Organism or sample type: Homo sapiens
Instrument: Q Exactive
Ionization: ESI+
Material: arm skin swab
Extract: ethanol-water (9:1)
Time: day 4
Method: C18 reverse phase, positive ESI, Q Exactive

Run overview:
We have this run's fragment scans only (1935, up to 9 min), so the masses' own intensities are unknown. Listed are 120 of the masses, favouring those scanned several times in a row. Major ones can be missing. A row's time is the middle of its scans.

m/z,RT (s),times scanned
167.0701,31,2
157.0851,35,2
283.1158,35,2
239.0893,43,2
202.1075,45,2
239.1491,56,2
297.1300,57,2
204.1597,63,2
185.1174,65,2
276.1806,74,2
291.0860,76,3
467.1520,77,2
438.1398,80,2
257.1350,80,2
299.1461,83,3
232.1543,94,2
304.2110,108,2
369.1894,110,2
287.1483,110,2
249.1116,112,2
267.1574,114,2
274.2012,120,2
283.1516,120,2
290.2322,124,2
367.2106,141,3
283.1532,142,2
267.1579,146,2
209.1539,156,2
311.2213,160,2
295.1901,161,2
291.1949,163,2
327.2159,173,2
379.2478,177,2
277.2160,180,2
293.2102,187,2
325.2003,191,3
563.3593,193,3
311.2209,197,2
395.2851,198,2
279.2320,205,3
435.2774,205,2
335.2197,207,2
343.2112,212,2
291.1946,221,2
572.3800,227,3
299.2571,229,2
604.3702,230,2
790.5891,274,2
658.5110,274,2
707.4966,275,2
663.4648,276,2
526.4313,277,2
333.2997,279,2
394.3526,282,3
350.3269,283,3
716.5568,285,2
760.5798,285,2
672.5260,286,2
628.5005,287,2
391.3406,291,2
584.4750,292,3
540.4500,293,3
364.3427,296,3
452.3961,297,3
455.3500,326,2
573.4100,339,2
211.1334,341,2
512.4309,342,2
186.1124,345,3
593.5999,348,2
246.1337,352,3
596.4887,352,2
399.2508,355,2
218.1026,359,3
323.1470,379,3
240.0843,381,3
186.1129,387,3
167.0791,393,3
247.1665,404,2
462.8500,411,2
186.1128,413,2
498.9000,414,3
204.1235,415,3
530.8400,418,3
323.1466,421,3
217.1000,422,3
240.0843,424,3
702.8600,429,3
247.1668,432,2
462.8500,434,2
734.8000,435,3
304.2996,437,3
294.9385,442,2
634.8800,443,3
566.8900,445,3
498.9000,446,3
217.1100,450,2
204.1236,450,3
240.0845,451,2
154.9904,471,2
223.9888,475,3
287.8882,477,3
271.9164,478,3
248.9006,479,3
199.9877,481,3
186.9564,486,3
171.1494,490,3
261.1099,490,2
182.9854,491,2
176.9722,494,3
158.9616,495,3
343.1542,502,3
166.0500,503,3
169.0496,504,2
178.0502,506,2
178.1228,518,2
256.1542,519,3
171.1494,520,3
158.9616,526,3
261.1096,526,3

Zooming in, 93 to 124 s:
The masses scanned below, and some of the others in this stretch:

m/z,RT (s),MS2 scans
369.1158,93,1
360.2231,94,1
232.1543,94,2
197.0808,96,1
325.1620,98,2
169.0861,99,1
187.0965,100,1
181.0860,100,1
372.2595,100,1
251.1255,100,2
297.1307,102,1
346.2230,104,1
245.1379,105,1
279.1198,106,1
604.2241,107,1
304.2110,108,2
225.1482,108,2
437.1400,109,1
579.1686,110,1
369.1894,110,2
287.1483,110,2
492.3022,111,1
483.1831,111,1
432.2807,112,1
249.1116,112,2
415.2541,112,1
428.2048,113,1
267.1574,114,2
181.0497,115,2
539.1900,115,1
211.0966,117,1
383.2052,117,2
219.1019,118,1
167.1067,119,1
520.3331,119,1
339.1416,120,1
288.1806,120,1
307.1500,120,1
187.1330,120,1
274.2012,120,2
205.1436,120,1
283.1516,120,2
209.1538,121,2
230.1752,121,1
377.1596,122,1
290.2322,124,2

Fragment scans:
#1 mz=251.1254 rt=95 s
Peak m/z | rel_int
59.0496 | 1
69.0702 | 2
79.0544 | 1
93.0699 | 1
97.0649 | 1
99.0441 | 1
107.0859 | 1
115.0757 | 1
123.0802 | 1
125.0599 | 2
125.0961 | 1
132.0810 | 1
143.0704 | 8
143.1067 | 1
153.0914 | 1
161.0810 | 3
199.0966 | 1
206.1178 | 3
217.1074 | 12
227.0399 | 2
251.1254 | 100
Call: Tentative composition C12H20NaO4+.
Assigned peaks:
  251.1254: precursor
  199.0966: C10H15O4+ loss of C2H5Na
  161.0810: C7H13O4+ loss of C5H7Na
  153.0914: C9H13O2+ loss of C3H7NaO2
  143.1067: C8H15O2+ loss of C4H5NaO2
  143.0704: C7H11O3+ loss of C5H9NaO
  125.0599: C7H9O2+ loss of C5H11NaO2
  115.0757: C6H11O2+ loss of C6H9NaO2
  107.0859: C8H11+ loss of C4H9NaO4
  99.0441: C5H7O2+ loss of C7H13NaO2
  97.0649: C6H9O+ loss of C6H11NaO3
  93.0699: C7H9+ loss of C5H11NaO4
  79.0544: C6H7+ loss of C6H13NaO4
  69.0702: C5H9+ loss of C7H11NaO4
  59.0496: C3H7O+ loss of C9H13NaO3

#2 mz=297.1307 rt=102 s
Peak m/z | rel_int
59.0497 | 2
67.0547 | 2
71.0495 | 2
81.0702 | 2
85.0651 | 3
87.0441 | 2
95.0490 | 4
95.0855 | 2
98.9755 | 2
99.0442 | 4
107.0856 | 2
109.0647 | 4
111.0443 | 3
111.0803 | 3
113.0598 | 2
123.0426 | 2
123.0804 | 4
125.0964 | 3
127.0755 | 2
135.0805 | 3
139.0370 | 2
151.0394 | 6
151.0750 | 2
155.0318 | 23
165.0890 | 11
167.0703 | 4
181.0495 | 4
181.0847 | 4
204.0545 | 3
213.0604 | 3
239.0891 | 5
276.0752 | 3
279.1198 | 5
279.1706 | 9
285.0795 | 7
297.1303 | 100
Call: Likely formula C13H22O6 ([M+Na]+, ion C13H22NaO6+).
Assigned peaks:
  297.1303: precursor
  279.1198: C13H20NaO5+ loss of H2O
  239.0891: C10H16NaO5+ loss of C3H6O
  181.0847: C8H14NaO3+ loss of C5H8O3
  167.0703: C9H11O3+
  165.0890: C8H14NaO2+ loss of C5H8O4
  155.0318: C5H8NaO4+ loss of C8H14O2
  151.0750: C9H11O2+
  151.0394: C8H7O3+
  139.0370: C5H8NaO3+ loss of C8H14O3
  135.0805: C9H11O+
  127.0755: C7H11O2+ loss of C6H11NaO4
  123.0426: C5H8NaO2+ loss of C8H14O4
  113.0598: C6H9O2+ loss of C7H13NaO4
  111.0803: C7H11O+ loss of C6H11NaO5
  111.0443: C6H7O2+ loss of C7H15NaO4
  109.0647: C7H9O+ loss of C6H13NaO5
  107.0856: C8H11+ loss of C5H11NaO6
  99.0442: C5H7O2+ loss of C8H15NaO4
  95.0855: C7H11+
  95.0490: C6H7O+
  87.0441: C4H7O2+
  85.0651: C5H9O+
  81.0702: C6H9+
  71.0495: C4H7O+
  67.0547: C5H7+
  59.0497: C3H7O+

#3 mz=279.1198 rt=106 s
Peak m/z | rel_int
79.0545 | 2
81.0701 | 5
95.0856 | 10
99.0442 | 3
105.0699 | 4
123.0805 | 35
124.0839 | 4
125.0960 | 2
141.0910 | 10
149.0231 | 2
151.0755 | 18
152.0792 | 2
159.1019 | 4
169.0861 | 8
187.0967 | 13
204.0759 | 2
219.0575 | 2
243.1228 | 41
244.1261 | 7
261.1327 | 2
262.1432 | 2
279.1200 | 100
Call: Likely formula C13H20O5 ([M+Na]+, ion C13H20NaO5+).
Assigned peaks:
  279.1200: precursor
  243.1228: C12H19O5+ loss of CHNa
  187.0967: C9H15O4+ loss of C4H5NaO
  169.0861: C9H13O3+ loss of C4H7NaO2
  159.1019: C8H15O3+ loss of C5H5NaO2
  151.0755: C9H11O2+ loss of C4H9NaO3
  149.0231: C8H5O3+
  141.0910: C8H13O2+ loss of C5H7NaO3
  105.0699: C8H9+ loss of C5H11NaO5
  99.0442: C5H7O2+ loss of C8H13NaO3
  95.0856: C7H11+ loss of C6H9NaO5
  81.0701: C6H9+ loss of C7H11NaO5
  79.0545: C6H7+

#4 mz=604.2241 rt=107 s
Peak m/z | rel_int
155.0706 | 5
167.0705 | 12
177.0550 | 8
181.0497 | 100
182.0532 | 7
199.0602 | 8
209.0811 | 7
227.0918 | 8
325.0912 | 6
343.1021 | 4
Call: Likely formula C26H34O15 ([M+NH4]+, ion C26H38NO15+).
Assigned peaks:
  343.1021: C15H19O9+
  325.0912: C15H17O8+
  227.0918: C11H15O5+
  209.0811: C11H13O4+
  199.0602: C9H11O5+
  181.0497: C9H9O4+
  177.0550: C10H9O3+
  167.0705: C9H11O3+
  155.0706: C8H11O3+
Chance of each structure for C26H34O15 [M+NH4]+:
  0.45 COc1cc(C(=O)OCC2OC(OC(CO)C(O)c3cc(OC)c(O)c(OC)c3)C(O)C(O)C2O)cc(OC)c1O
  0.10 COc1cc(C(=O)OCC2OC(Oc3c(OC)cc(C(O)C(O)CO)cc3OC)C(O)C(O)C2O)cc(OC)c1O (in silico)
  0.45 other

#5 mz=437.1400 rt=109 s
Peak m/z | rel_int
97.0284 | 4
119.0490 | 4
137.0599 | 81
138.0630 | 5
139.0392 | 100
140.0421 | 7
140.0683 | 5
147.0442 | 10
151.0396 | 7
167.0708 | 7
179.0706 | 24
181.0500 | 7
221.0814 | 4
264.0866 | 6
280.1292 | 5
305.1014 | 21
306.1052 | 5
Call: Likely formula C21H24O10 ([M+H]+, ion C21H25O10+).
Assigned peaks:
  305.1014: C16H17O6+ loss of C5H8O4
  221.0814: C12H13O4+
  181.0500: C9H9O4+
  179.0706: C10H11O3+
  167.0708: C9H11O3+
  151.0396: C8H7O3+
  147.0442: C9H7O2+
  139.0392: C7H7O3+
  137.0599: C8H9O2+
  119.0490: C8H7O+
  97.0284: C5H5O2+

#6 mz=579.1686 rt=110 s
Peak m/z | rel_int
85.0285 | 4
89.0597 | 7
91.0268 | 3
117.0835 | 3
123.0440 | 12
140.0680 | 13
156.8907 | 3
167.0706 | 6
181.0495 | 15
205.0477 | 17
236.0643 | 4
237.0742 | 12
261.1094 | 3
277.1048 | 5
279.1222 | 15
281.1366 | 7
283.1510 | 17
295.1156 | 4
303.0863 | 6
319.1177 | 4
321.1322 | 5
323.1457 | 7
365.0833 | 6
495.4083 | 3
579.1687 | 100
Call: Likely formula C25H32O14 ([M+Na]+, ion C25H32NaO14+).
Assigned peaks:
  579.1687: precursor
  365.0833: C15H18NaO9+
  323.1457: C15H24NaO6+
  295.1156: C13H20NaO6+
  283.1510: C13H24NaO5+
  281.1366: C13H22NaO5+
  277.1048: C13H18NaO5+
  261.1094: C13H18NaO4+
  237.0742: C10H14NaO5+
  236.0643: C10H13NaO5+•
  205.0477: C9H10NaO4+
  181.0495: C9H9O4+
  167.0706: C9H11O3+
  123.0440: C7H7O2+
  89.0597: C4H9O2+
  85.0285: C4H5O2+
Chance of each structure for C25H32O14 [M+Na]+:
  0.16 COc1cc(C(O)C(O)CO)ccc1OC1OC(COC(=O)c2cc(OC)c(O)c(OC)c2)C(O)C(O)C1O (in silico)
  0.84 other

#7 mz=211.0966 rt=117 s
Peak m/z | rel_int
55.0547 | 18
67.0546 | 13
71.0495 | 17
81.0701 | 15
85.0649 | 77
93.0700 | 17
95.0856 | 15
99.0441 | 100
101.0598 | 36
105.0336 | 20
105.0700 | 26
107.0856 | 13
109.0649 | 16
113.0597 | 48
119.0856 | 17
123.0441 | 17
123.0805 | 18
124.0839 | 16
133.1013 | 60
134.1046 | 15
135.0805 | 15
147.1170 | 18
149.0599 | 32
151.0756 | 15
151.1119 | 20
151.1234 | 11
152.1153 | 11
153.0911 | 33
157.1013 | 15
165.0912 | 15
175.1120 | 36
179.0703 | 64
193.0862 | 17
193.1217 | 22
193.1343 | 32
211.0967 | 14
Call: Likely formula C11H14O4 ([M+H]+, ion C11H15O4+).
Assigned peaks:
  211.0967: precursor
  193.0862: C11H13O3+ loss of H2O
  179.0703: C10H11O3+ loss of CH4O
  165.0912: C10H13O2+ loss of CH2O2
  153.0911: C9H13O2+ loss of C2H2O2
  151.0756: C9H11O2+ loss of C2H4O2
  149.0599: C9H9O2+ loss of C2H6O2
  135.0805: C9H11O+ loss of C2H4O3
  133.1013: C10H13+ loss of CH2O4
  123.0441: C7H7O2+ loss of C4H8O2
  119.0856: C9H11+ loss of C2H4O4
  113.0597: C6H9O2+ loss of C5H6O2
  109.0649: C7H9O+ loss of C4H6O3
  107.0856: C8H11+ loss of C3H4O4
  105.0700: C8H9+ loss of C3H6O4
  105.0336: C7H5O+ loss of C4H10O3
  101.0598: C5H9O2+ loss of C6H6O2
  99.0441: C5H7O2+ loss of C6H8O2
  95.0856: C7H11+ loss of C4H4O4
  93.0700: C7H9+ loss of C4H6O4
  85.0649: C5H9O+ loss of C6H6O3
  81.0701: C6H9+ loss of C5H6O4
  71.0495: C4H7O+ loss of C7H8O3
  67.0546: C5H7+ loss of C6H8O4
  55.0547: C4H7+ loss of C7H8O4

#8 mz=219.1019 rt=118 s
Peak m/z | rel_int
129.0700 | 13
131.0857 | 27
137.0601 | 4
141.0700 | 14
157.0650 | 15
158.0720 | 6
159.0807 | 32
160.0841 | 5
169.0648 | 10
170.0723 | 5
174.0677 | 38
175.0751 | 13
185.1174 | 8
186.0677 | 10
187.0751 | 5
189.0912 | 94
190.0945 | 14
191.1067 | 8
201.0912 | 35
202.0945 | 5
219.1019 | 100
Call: Composition C13H15O3+; not identified further.
Assigned peaks:
  219.1019: precursor
  201.0912: C13H13O2+ loss of H2O
  191.1067: C12H15O2+ loss of CO
  189.0912: C12H13O2+ loss of CH2O
  187.0751: C12H11O2+ loss of CH4O
  186.0677: C12H10O2+•
  175.0751: C11H11O2+ loss of C2H4O
  174.0677: C11H10O2+•
  169.0648: C12H9O+
  159.0807: C11H11O+ loss of C2H4O2
  157.0650: C11H9O+ loss of C2H6O2
  141.0700: C11H9+ loss of C2H6O3
  137.0601: C8H9O2+ loss of C5H6O
  131.0857: C10H11+ loss of C3H4O3
  129.0700: C10H9+ loss of C3H6O3

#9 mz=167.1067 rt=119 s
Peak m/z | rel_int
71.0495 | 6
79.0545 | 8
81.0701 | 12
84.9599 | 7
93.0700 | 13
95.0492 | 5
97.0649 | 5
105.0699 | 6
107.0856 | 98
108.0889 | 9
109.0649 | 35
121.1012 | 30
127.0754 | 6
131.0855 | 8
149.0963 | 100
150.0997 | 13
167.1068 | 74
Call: Composition C10H15O2+; not identified further.
Assigned peaks:
  167.1068: precursor
  149.0963: C10H13O+ loss of H2O
  131.0855: C10H11+ loss of 2 H2O
  127.0754: C7H11O2+ loss of C3H4
  109.0649: C7H9O+ loss of C3H6O
  107.0856: C8H11+ loss of C2H4O2
  105.0699: C8H9+ loss of C2H6O2
  97.0649: C6H9O+ loss of C4H6O
  95.0492: C6H7O+ loss of C4H8O
  93.0700: C7H9+ loss of C3H6O2
  81.0701: C6H9+ loss of C4H6O2
  79.0545: C6H7+ loss of C4H8O2
  71.0495: C4H7O+ loss of C6H8O

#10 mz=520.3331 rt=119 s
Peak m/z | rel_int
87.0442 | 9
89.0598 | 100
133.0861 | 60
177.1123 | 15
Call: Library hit: undecaethylene glycol; C22H46O12; [M+NH4]+; OCCOCCOCCOCCOCCOCCOCCOCCOCCOCCOCCO. A positional isomer or stereoisomer could give the same spectrum.
Assigned peaks:
  177.1123: C8H17O4+ (*CCOCCOCCOCCO)
  133.0861: C6H13O3+ (*CCOCCOCCO)
  89.0598: C4H9O2+ (*CCOCCO)
  87.0442: C4H7O2+

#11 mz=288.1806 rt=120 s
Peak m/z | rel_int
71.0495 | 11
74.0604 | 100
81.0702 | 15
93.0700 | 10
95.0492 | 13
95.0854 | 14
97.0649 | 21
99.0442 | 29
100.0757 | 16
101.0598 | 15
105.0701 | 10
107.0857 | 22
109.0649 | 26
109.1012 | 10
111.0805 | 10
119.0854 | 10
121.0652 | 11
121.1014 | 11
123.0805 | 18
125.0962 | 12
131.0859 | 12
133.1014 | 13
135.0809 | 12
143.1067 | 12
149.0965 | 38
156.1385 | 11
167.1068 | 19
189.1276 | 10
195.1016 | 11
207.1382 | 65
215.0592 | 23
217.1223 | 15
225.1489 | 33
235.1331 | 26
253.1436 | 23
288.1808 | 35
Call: Composition C14H26NO5+; not identified further.
Assigned peaks:
  288.1808: precursor
  253.1436: C14H21O4+ loss of H2O + NH3
  235.1331: C14H19O3+ loss of 2 H2O + NH3
  225.1489: C13H21O3+ loss of CH5NO2
  217.1223: C14H17O2+
  207.1382: C13H19O2+
  195.1016: C11H15O3+
  189.1276: C13H17O+
  167.1068: C10H15O2+ loss of C4H11NO3
  156.1385: C9H18NO+ loss of C5H8O4
  149.0965: C10H13O+
  143.1067: C8H15O2+ loss of C6H11NO3
  135.0809: C9H11O+
  133.1014: C10H13+
  131.0859: C10H11+
  121.0652: C8H9O+
  119.0854: C9H11+
  111.0805: C7H11O+ loss of C7H15NO4
  109.1012: C8H13+ loss of C6H13NO5
  109.0649: C7H9O+ loss of C7H17NO4
  107.0857: C8H11+ loss of C6H15NO5
  105.0701: C8H9+
  101.0598: C5H9O2+ loss of C9H17NO3
  99.0442: C5H7O2+ loss of C9H19NO3
  97.0649: C6H9O+ loss of C8H17NO4
  95.0854: C7H11+ loss of C7H15NO5
  95.0492: C6H7O+ loss of C8H19NO4
  93.0700: C7H9+ loss of C7H17NO5
  81.0702: C6H9+
  71.0495: C4H7O+

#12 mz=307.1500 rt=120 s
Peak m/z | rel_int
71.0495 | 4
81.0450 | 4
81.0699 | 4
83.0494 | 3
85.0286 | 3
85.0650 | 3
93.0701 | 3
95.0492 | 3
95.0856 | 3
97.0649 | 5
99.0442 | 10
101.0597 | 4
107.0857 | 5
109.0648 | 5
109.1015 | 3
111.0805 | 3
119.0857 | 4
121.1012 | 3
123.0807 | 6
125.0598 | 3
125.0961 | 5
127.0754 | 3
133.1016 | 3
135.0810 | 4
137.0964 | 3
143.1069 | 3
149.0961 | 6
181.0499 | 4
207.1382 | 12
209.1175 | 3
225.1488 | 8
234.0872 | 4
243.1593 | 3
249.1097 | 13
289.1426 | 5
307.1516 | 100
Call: Likely formula C15H24O5 ([M+Na]+, ion C15H24NaO5+).
Assigned peaks:
  307.1516: precursor
  289.1426: C15H22NaO4+ loss of H2O
  249.1097: C12H18NaO4+ loss of C3H6O
  243.1593: C13H23O4+ loss of C2HNaO
  234.0872: C11H15NaO4+•
  225.1488: C13H21O3+ loss of C2H3NaO2
  209.1175: C12H17O3+ loss of C3H7NaO2
  207.1382: C13H19O2+ loss of C2H5NaO3
  181.0499: C9H9O4+
  149.0961: C10H13O+ loss of C5H11NaO4
  143.1069: C8H15O2+ loss of C7H9NaO3
  137.0964: C9H13O+ loss of C6H11NaO4
  135.0810: C9H11O+ loss of C6H13NaO4
  133.1016: C10H13+ loss of C5H11NaO5
  127.0754: C7H11O2+ loss of C8H13NaO3
  125.0598: C7H9O2+ loss of C8H15NaO3
  119.0857: C9H11+ loss of C6H13NaO5
  111.0805: C7H11O+ loss of C8H13NaO4
  109.1015: C8H13+ loss of C7H11NaO5
  109.0648: C7H9O+ loss of C8H15NaO4
  107.0857: C8H11+
  101.0597: C5H9O2+
  99.0442: C5H7O2+
  97.0649: C6H9O+
  95.0856: C7H11+
  95.0492: C6H7O+
  93.0701: C7H9+
  85.0650: C5H9O+
  85.0286: C4H5O2+
  83.0494: C5H7O+
  81.0699: C6H9+
  71.0495: C4H7O+
Chance of each structure for C15H24O5 [M+Na]+:
  0.08 Dihydroartemisinin, CC1CCC2C(C)C(O)OC3OC4(C)CCC1C32OO4
  0.04 CC(C=O)C1CCC(C)C2CCC(C)(O)OOC12C=O
  0.88 other

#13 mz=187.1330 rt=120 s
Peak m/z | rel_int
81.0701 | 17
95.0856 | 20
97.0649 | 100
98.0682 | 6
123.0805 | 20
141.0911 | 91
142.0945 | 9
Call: Likely formula C10H18O3 ([M+H]+, ion C10H19O3+).
Assigned peaks:
  141.0911: C8H13O2+ loss of C2H6O
  97.0649: C6H9O+ loss of C4H10O2
  95.0856: C7H11+ loss of C3H8O3
  81.0701: C6H9+ loss of C4H10O3
Chance of each structure for C10H18O3 [M+H]+:
  0.09 ethyl 3-(oxan-3-yl)propanoate, CCOC(=O)CCC1CCCOC1
  0.04 ethyl 2-(2-methyloxan-4-yl)acetate, CCOC(=O)CC1CCOC(C)C1
  0.87 other

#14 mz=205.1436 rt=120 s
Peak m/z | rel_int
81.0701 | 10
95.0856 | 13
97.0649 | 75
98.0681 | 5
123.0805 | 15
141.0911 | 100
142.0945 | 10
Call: Likely formula C10H20O4 ([M+H]+, ion C10H21O4+).
Assigned peaks:
  141.0911: C8H13O2+
  97.0649: C6H9O+
  95.0856: C7H11+
  81.0701: C6H9+

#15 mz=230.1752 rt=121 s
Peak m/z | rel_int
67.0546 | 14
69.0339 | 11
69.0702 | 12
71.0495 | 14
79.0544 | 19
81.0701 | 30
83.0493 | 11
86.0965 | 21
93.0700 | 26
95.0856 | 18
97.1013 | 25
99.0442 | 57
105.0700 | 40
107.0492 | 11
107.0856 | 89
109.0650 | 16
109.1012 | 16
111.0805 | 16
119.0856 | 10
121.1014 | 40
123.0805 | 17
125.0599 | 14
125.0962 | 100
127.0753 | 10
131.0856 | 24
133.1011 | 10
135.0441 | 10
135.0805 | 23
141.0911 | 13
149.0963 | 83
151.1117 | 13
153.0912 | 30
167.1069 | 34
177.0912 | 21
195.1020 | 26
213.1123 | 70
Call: Composition C12H24NO3+; not identified further.
Assigned peaks:
  167.1069: C10H15O2+
  153.0912: C9H13O2+
  151.1117: C10H15O+
  149.0963: C10H13O+
  141.0911: C8H13O2+ loss of C4H11NO
  135.0805: C9H11O+
  133.1011: C10H13+
  131.0856: C10H11+
  127.0753: C7H11O2+ loss of C5H13NO
  125.0599: C7H9O2+
  119.0856: C9H11+
  111.0805: C7H11O+ loss of C5H13NO2
  109.1012: C8H13+ loss of C4H11NO3
  109.0650: C7H9O+
  107.0856: C8H11+
  107.0492: C7H7O+
  105.0700: C8H9+
  99.0442: C5H7O2+ loss of C7H17NO
  97.1013: C7H13+ loss of C5H11NO3
  95.0856: C7H11+ loss of C5H13NO3
  93.0700: C7H9+
  86.0965: C5H12N+ loss of C7H12O3
  83.0493: C5H7O+ loss of C7H17NO2
  81.0701: C6H9+ loss of C6H15NO3
  79.0544: C6H7+
  71.0495: C4H7O+ loss of C8H17NO2
  69.0702: C5H9+ loss of C7H15NO3
  69.0339: C4H5O+ loss of C8H19NO2
  67.0546: C5H7+ loss of C7H17NO3

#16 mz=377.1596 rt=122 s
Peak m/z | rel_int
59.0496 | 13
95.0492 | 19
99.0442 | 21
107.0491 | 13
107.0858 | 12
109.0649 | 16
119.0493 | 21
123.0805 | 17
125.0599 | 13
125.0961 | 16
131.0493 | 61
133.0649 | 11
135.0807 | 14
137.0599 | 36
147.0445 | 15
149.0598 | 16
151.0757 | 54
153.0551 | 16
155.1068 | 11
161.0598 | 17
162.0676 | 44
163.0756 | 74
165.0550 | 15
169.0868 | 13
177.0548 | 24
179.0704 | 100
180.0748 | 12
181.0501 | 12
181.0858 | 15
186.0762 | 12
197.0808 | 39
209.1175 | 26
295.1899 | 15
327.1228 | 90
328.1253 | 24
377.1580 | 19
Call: Composition C20H25O7+; not identified further.
Assigned peaks:
  377.1580: precursor
  327.1228: C19H19O5+
  209.1175: C12H17O3+ loss of C8H8O4
  197.0808: C10H13O4+ loss of C10H12O3
  181.0858: C10H13O3+ loss of C10H12O4
  181.0501: C9H9O4+ loss of C11H16O3
  179.0704: C10H11O3+ loss of C10H14O4
  177.0548: C10H9O3+
  169.0868: C9H13O3+
  165.0550: C9H9O3+
  163.0756: C10H11O2+
  162.0676: C10H10O2+•
  161.0598: C10H9O2+
  155.1068: C9H15O2+
  153.0551: C8H9O3+
  151.0757: C9H11O2+
  149.0598: C9H9O2+
  147.0445: C9H7O2+
  137.0599: C8H9O2+
  135.0807: C9H11O+
  133.0649: C9H9O+
  131.0493: C9H7O+
  125.0599: C7H9O2+
  119.0493: C8H7O+
  109.0649: C7H9O+
  107.0858: C8H11+
  107.0491: C7H7O+
  99.0442: C5H7O2+
  95.0492: C6H7O+
  59.0496: C3H7O+

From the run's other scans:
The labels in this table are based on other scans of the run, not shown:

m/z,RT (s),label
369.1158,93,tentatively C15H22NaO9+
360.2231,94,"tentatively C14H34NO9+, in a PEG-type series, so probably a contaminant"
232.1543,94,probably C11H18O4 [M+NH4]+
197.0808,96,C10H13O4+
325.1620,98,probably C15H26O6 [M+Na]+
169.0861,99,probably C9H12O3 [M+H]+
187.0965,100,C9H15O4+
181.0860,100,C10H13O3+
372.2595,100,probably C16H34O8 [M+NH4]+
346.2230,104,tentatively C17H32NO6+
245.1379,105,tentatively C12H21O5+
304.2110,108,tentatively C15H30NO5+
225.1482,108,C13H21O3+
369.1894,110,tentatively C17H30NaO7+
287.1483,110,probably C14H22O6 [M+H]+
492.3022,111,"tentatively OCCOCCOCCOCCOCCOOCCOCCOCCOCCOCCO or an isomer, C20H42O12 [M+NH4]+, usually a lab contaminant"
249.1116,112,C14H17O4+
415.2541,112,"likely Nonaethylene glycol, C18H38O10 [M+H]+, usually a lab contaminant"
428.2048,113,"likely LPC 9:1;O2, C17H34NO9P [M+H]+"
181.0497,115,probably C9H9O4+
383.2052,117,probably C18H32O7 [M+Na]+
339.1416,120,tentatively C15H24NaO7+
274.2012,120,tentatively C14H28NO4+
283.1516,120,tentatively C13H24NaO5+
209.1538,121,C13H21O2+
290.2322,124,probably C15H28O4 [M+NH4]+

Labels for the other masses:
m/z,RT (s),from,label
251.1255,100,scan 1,tentatively C12H20NaO4+
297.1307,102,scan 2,probably C13H22O6 [M+Na]+
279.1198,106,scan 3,probably C13H20O5 [M+Na]+
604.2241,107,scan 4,probably C26H34O15 [M+NH4]+
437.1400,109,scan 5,probably C21H24O10 [M+H]+
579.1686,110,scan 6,probably C25H32O14 [M+Na]+
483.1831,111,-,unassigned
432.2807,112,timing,"probably [M+NH4]+ of the molecule that gives 415.2541 (likely Nonaethylene glycol), usually a lab contaminant"
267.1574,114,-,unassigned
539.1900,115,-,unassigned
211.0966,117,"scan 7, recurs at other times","probably C11H14O4 [M+H]+ (perhaps background, or a peak's tail)"
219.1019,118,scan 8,C13H15O3+
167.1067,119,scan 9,C10H15O2+
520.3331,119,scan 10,"putatively undecaethylene glycol, C22H46O12 [M+NH4]+, usually a lab contaminant"
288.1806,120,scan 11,C14H26NO5+
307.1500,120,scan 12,probably C15H24O5 [M+Na]+
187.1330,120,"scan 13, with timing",probably [M+H-H2O]+ of the molecule that gives 205.1436 (C10H20O4)
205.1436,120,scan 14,probably C10H20O4 [M+H]+
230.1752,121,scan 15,C12H24NO3+
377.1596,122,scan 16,C20H25O7+

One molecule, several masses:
- At 112 s, 2 masses probably come from one molecule, likely Nonaethylene glycol (C18H38O10), usually a lab contaminant: 415.2541 [M+H]+ and 432.2807 [M+NH4]+.
- At 120 s, 2 masses probably come from one molecule, C10H20O4: 205.1436 [M+H]+ and 187.1330 [M+H-H2O]+.